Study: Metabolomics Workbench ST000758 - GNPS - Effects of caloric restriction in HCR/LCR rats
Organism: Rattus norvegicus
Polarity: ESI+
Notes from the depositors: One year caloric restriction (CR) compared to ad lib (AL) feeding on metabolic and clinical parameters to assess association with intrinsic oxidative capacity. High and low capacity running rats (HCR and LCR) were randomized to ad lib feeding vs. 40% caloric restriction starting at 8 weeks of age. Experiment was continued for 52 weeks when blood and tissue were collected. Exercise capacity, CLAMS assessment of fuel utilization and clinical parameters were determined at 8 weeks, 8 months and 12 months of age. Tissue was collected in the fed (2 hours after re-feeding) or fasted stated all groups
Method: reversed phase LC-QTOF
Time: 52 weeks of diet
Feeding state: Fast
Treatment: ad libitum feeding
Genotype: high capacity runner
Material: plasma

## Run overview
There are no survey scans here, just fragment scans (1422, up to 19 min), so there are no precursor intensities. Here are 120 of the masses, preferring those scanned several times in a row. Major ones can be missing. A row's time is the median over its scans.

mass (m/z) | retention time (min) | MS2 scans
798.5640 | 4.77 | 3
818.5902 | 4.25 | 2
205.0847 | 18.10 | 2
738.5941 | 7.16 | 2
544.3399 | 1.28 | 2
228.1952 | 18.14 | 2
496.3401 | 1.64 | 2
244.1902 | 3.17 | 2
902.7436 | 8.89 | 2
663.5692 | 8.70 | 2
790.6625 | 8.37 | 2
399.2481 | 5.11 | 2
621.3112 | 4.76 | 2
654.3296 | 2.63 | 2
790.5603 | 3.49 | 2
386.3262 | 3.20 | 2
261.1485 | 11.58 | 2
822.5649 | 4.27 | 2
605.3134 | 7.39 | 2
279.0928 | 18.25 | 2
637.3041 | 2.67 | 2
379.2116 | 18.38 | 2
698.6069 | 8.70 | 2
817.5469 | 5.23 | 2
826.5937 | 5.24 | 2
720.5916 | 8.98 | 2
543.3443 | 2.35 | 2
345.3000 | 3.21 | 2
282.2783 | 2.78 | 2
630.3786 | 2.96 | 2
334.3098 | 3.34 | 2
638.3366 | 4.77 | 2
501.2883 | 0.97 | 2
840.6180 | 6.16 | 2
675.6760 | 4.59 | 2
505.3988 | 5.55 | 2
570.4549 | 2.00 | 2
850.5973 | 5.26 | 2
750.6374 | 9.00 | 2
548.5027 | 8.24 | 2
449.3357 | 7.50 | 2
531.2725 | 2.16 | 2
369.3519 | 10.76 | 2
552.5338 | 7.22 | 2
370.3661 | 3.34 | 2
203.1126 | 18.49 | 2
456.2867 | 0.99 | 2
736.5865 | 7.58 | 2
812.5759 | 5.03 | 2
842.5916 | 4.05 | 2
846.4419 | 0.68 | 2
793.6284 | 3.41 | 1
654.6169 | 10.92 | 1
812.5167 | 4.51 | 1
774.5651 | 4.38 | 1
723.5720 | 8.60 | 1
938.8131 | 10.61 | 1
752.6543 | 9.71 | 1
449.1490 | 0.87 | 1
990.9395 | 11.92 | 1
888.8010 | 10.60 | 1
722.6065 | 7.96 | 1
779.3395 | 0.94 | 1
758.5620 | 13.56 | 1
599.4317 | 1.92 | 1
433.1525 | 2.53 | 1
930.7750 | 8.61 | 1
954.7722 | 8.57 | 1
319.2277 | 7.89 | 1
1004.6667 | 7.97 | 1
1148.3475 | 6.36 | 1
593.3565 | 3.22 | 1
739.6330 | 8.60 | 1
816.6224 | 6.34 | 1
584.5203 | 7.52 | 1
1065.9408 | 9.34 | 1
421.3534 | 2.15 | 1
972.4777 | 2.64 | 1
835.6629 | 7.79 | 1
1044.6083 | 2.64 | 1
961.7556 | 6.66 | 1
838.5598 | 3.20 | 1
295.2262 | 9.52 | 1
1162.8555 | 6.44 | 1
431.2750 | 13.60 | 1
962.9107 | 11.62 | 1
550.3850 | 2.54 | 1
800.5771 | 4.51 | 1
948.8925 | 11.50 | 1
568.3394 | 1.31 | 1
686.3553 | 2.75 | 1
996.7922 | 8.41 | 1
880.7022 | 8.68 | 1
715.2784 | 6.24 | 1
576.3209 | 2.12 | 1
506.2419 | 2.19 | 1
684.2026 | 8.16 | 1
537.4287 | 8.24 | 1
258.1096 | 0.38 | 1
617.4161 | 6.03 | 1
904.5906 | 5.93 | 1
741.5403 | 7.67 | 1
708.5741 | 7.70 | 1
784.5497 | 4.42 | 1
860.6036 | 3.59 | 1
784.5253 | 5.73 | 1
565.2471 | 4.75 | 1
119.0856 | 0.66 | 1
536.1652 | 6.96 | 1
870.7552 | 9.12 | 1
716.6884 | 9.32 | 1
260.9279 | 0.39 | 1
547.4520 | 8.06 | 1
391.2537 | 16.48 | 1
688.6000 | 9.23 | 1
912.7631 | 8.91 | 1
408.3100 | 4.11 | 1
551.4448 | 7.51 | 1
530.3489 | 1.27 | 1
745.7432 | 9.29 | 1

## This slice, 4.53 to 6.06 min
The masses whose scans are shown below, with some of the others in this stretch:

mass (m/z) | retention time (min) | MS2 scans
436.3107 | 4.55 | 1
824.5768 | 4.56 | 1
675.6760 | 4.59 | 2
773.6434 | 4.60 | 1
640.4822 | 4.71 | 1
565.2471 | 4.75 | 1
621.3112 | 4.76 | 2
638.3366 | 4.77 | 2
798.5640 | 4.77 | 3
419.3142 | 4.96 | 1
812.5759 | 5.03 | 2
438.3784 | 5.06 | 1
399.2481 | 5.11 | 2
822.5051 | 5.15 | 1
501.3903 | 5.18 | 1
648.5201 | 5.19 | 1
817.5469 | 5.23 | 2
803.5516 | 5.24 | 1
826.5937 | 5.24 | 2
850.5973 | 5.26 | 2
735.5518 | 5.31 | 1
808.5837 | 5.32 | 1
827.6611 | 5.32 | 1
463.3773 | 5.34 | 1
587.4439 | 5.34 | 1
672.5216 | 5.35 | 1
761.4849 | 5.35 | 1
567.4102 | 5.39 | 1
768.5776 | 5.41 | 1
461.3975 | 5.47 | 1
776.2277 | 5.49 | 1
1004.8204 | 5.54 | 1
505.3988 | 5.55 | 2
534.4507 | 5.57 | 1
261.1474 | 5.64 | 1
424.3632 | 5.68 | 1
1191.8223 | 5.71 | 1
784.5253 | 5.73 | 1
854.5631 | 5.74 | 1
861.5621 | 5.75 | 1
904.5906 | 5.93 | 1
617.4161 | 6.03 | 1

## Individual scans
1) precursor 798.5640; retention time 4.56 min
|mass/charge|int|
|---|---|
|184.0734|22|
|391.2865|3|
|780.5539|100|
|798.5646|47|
Likely formula C44H80NO9P ([M+H]+, ion C44H81NO9P+). Likely class: Glycerophospholipids.
Peak assignments: 798.5646 C44H81NO9P+ precursor; 780.5539 C44H79NO8P+ (H2O lost); 184.0734 C5H15NO4P+

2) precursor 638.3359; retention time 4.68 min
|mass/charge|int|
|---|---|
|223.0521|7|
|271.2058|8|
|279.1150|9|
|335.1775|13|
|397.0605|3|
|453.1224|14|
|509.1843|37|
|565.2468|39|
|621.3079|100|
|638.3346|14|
Best ion formula, uncertain: C33H54NO7P2+.
Peak assignments: 638.3346 C33H54NO7P2+ precursor; 565.2468 C29H43O7P2+ (C4H11N lost); 509.1843 C25H35O7P2+; 453.1224 C21H27O7P2+; 335.1775 C19H28O3P+; 279.1150 C15H20O3P+; 271.2058 C19H27O+; 223.0521 C11H12O3P+
Ranked candidates for C33H50O7P2 [M+NH4]+: CC(C)(C)c1ccc(OP2OCC3(CO2)COP(=O)(Oc2ccc(C(C)(C)C)cc2C(C)(C)C)OC3)c(C(C)(C)C)c1, p=0.39; none of these, p=0.61

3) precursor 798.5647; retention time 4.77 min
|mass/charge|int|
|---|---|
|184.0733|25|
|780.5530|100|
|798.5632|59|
Likely formula C44H80NO9P ([M+H]+, ion C44H81NO9P+). Likely class: Glycerophospholipids.
Peak assignments: 798.5632 C44H81NO9P+ precursor; 780.5530 C44H79NO8P+ (H2O lost); 184.0733 C5H15NO4P+

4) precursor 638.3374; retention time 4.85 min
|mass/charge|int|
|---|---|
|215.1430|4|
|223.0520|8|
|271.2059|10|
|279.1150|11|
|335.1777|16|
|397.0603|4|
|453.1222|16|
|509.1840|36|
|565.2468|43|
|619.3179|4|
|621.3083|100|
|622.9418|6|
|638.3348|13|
Best ion formula, uncertain: C33H54NO7P2+.
Peak assignments: 638.3348 C33H54NO7P2+ precursor; 621.3083 C33H51O7P2+ (NH3 lost); 565.2468 C29H43O7P2+ (C4H11N lost); 509.1840 C25H35O7P2+; 453.1222 C21H27O7P2+; 335.1777 C19H28O3P+; 279.1150 C15H20O3P+; 271.2059 C19H27O+; 223.0520 C11H12O3P+; 215.1430 C15H19O+
Ranked candidates for C33H50O7P2 [M+NH4]+: CC(C)(C)c1ccc(OP2OCC3(CO2)COP(=O)(Oc2ccc(C(C)(C)C)cc2C(C)(C)C)OC3)c(C(C)(C)C)c1, p=0.39; none of these, p=0.61

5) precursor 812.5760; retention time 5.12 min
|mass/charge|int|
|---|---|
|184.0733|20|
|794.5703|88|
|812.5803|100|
Likely formula C45H82NO9P ([M+H]+, ion C45H83NO9P+). Likely class: Glycerophospholipids. This scan alone may not settle the call.
Peak assignments: 812.5803 C45H83NO9P+ precursor; 794.5703 C45H81NO8P+ (H2O lost); 184.0733 C5H15NO4P+

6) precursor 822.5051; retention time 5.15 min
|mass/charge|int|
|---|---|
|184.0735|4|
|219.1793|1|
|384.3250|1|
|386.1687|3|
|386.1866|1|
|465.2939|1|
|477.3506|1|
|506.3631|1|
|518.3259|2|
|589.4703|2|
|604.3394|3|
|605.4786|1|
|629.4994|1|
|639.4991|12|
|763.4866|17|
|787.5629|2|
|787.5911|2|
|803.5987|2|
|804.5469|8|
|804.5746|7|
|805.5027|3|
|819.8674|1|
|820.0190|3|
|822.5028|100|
Best ion formula, uncertain: C48H69N3NaO7+. Another ion of the same compound would help confirm this.

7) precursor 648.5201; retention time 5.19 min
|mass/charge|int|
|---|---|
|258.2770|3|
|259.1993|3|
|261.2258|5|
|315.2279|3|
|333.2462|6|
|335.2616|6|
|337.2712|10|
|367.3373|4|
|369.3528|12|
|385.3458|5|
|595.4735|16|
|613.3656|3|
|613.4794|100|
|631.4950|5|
Composition C39H70NO6+; not identified further.

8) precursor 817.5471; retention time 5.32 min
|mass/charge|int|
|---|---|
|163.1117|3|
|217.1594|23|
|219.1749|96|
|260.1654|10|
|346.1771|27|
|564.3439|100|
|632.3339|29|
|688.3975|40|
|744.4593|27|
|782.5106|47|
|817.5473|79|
Likely formula C48H69N3O7 ([M+NH4]+, ion C48H73N4O7+). Likely class: Benzene and substituted derivatives.
Peak assignments: 817.5473 C48H73N4O7+ precursor; 782.5106 C48H68N3O6+ (H2O + NH3 lost); 744.4593 C44H62N3O7+ (C4H11N lost); 688.3975 C40H54N3O7+; 632.3339 C36H46N3O7+; 564.3439 C33H46N3O5+; 346.1771 C18H24N3O4+; 260.1654 C16H22NO2+; 219.1749 C15H23O+; 217.1594 C15H21O+
Ranked candidates for C48H69N3O7 [M+NH4]+: CC(C)(C)c1cc(Cn2c(=O)n(Cc3cc(C(C)(C)C)c(O)c(C(C)(C)C)c3)c(=O)n(C(O)c3cc(C(C)(C)C)c(O)c(C(C)(C)C)c3)c2=O)cc(C(C)(C)C)c1O (in silico), p=0.12; CC(C)(C)c1cc(Cn2c(=O)n(Cc3cc(C(C)(C)C)c(O)c(C(C)(C)C)c3)c(=O)n(Cc3cc(C(C)(C)C)c(O)c(C(C)(C)CO)c3)c2=O)cc(C(C)(C)C)c1O (in silico), p=0.04; none of these, p=0.84

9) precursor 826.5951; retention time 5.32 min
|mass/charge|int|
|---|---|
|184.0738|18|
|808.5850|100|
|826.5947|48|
Likely formula C46H84NO9P ([M+H]+, ion C46H85NO9P+). Likely class: Glycerophospholipids.
Peak assignments: 826.5947 C46H85NO9P+ precursor; 808.5850 C46H83NO8P+ (H2O lost); 184.0738 C5H15NO4P+

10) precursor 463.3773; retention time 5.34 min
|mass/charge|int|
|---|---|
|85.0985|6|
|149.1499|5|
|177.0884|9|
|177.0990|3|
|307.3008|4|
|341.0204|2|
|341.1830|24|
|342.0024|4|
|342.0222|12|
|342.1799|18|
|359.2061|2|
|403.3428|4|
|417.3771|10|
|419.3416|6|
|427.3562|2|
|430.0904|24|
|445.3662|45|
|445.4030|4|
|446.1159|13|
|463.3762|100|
Best ion formula, uncertain: C29H51O4+.

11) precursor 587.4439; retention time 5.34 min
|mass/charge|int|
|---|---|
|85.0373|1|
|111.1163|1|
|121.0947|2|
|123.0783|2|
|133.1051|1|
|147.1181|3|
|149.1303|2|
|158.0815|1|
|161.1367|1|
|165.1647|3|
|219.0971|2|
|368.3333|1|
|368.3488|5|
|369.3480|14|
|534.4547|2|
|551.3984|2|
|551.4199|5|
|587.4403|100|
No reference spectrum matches. Formula: undetermined. Small ions: 165.1647 C12H21+, 111.1163 C8H15+.

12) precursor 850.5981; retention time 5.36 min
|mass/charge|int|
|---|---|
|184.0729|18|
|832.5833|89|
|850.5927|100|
Likely the lipid PC 40:6;O (C48H84NO9P, [M+H]+).
Peak assignments: 850.5927 C48H85NO9P+ precursor; 832.5833 C48H83NO8P+ (H2O lost); 184.0729 C5H15NO4P+

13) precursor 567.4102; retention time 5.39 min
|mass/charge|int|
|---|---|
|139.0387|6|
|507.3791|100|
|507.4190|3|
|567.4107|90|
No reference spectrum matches. Tentative formulas, best first: C28H60N2O7P+, score 0.11.

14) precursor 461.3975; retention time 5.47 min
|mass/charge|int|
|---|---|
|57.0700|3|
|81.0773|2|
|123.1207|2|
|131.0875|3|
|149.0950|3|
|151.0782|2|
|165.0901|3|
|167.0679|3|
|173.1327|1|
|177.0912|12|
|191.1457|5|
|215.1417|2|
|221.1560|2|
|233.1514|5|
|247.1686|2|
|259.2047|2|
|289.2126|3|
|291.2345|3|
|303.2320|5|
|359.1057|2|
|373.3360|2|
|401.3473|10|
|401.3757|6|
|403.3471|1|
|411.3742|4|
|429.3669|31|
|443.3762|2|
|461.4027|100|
Best ion formula, uncertain: C30H53O3+. This scan alone may not settle the call.

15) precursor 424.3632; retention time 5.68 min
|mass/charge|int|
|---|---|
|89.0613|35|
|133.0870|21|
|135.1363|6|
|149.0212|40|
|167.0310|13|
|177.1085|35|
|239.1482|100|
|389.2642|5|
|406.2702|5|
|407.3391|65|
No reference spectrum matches. Formula: undetermined. Neutral losses: NH3 to 407.3391. Small ions: 133.0870 C6H13O3+. Possible markers: 133.0870 (polyethylene glycol unit).

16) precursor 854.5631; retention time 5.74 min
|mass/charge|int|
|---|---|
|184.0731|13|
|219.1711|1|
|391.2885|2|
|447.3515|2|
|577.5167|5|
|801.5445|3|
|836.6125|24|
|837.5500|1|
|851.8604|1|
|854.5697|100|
Best ion formula, uncertain: C50H81NO8P+.

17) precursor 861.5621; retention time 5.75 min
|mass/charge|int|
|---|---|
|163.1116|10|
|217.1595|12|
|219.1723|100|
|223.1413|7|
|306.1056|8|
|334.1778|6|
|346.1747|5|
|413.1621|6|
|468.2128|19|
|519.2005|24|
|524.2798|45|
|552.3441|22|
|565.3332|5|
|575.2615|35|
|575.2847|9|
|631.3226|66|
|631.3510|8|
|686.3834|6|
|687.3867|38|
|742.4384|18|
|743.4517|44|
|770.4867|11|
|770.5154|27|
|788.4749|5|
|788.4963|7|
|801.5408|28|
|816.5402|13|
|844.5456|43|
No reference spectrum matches. Formula: undetermined. Neutral losses: CH3NO to 816.5402, C2H4O2 to 801.5408.

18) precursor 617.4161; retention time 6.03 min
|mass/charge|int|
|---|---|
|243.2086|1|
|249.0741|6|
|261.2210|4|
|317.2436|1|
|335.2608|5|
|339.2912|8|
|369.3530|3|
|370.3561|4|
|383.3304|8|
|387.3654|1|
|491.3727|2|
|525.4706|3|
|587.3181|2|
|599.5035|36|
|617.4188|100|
Best ion formula, uncertain: C38H58NaO5+. Another ion of the same compound would help confirm this.

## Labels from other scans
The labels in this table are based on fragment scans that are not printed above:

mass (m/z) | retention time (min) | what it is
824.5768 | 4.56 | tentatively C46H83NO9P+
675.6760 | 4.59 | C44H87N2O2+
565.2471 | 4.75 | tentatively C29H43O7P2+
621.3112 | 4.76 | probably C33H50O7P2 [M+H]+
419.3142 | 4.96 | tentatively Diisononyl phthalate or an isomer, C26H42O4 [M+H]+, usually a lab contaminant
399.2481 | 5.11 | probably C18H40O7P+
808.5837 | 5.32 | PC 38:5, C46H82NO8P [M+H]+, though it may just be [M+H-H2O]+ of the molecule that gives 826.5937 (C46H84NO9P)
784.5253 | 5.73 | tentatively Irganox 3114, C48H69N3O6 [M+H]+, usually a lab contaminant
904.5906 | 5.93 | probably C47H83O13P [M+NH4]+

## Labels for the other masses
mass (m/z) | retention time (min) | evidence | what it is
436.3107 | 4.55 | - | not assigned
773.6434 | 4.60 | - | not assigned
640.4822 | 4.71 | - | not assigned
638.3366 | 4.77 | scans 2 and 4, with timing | probably [M+NH4]+ of the molecule that gives 621.3112 (C33H50O7P2)
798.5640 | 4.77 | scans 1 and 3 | probably C44H80NO9P [M+H]+
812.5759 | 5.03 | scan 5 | probably C45H82NO9P [M+H]+
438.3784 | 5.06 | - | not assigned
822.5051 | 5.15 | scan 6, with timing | probably [M+Na]+ of the molecule that gives 817.5469 (C48H69N3O7)
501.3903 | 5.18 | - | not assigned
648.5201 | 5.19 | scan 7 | probably C39H70NO6+
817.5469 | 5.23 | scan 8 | probably C48H69N3O7 [M+NH4]+
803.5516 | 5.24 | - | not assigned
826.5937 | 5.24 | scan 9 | probably C46H84NO9P [M+H]+
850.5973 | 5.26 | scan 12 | likely PC 40:6;O, C48H84NO9P [M+H]+
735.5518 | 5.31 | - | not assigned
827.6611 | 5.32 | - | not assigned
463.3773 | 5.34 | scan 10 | tentatively C29H51O4+
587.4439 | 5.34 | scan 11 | not assigned
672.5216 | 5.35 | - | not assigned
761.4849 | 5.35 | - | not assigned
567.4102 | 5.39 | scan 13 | not assigned
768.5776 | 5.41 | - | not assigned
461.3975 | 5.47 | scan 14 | tentatively C30H53O3+
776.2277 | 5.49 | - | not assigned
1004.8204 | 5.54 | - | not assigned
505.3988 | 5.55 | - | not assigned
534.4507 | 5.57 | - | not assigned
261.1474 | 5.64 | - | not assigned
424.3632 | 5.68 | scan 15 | not assigned
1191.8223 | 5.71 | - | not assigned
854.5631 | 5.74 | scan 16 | tentatively C50H81NO8P+
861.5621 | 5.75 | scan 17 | not assigned
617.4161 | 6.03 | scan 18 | tentatively C38H58NaO5+

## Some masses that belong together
- At 4.76 min, 2 masses probably come from one molecule, C33H50O7P2: 621.3112 [M+H]+ and 638.3366 [M+NH4]+.
- At 5.23 min, 2 masses probably come from one molecule, C48H69N3O7: 817.5469 [M+NH4]+ and 822.5051 [M+Na]+.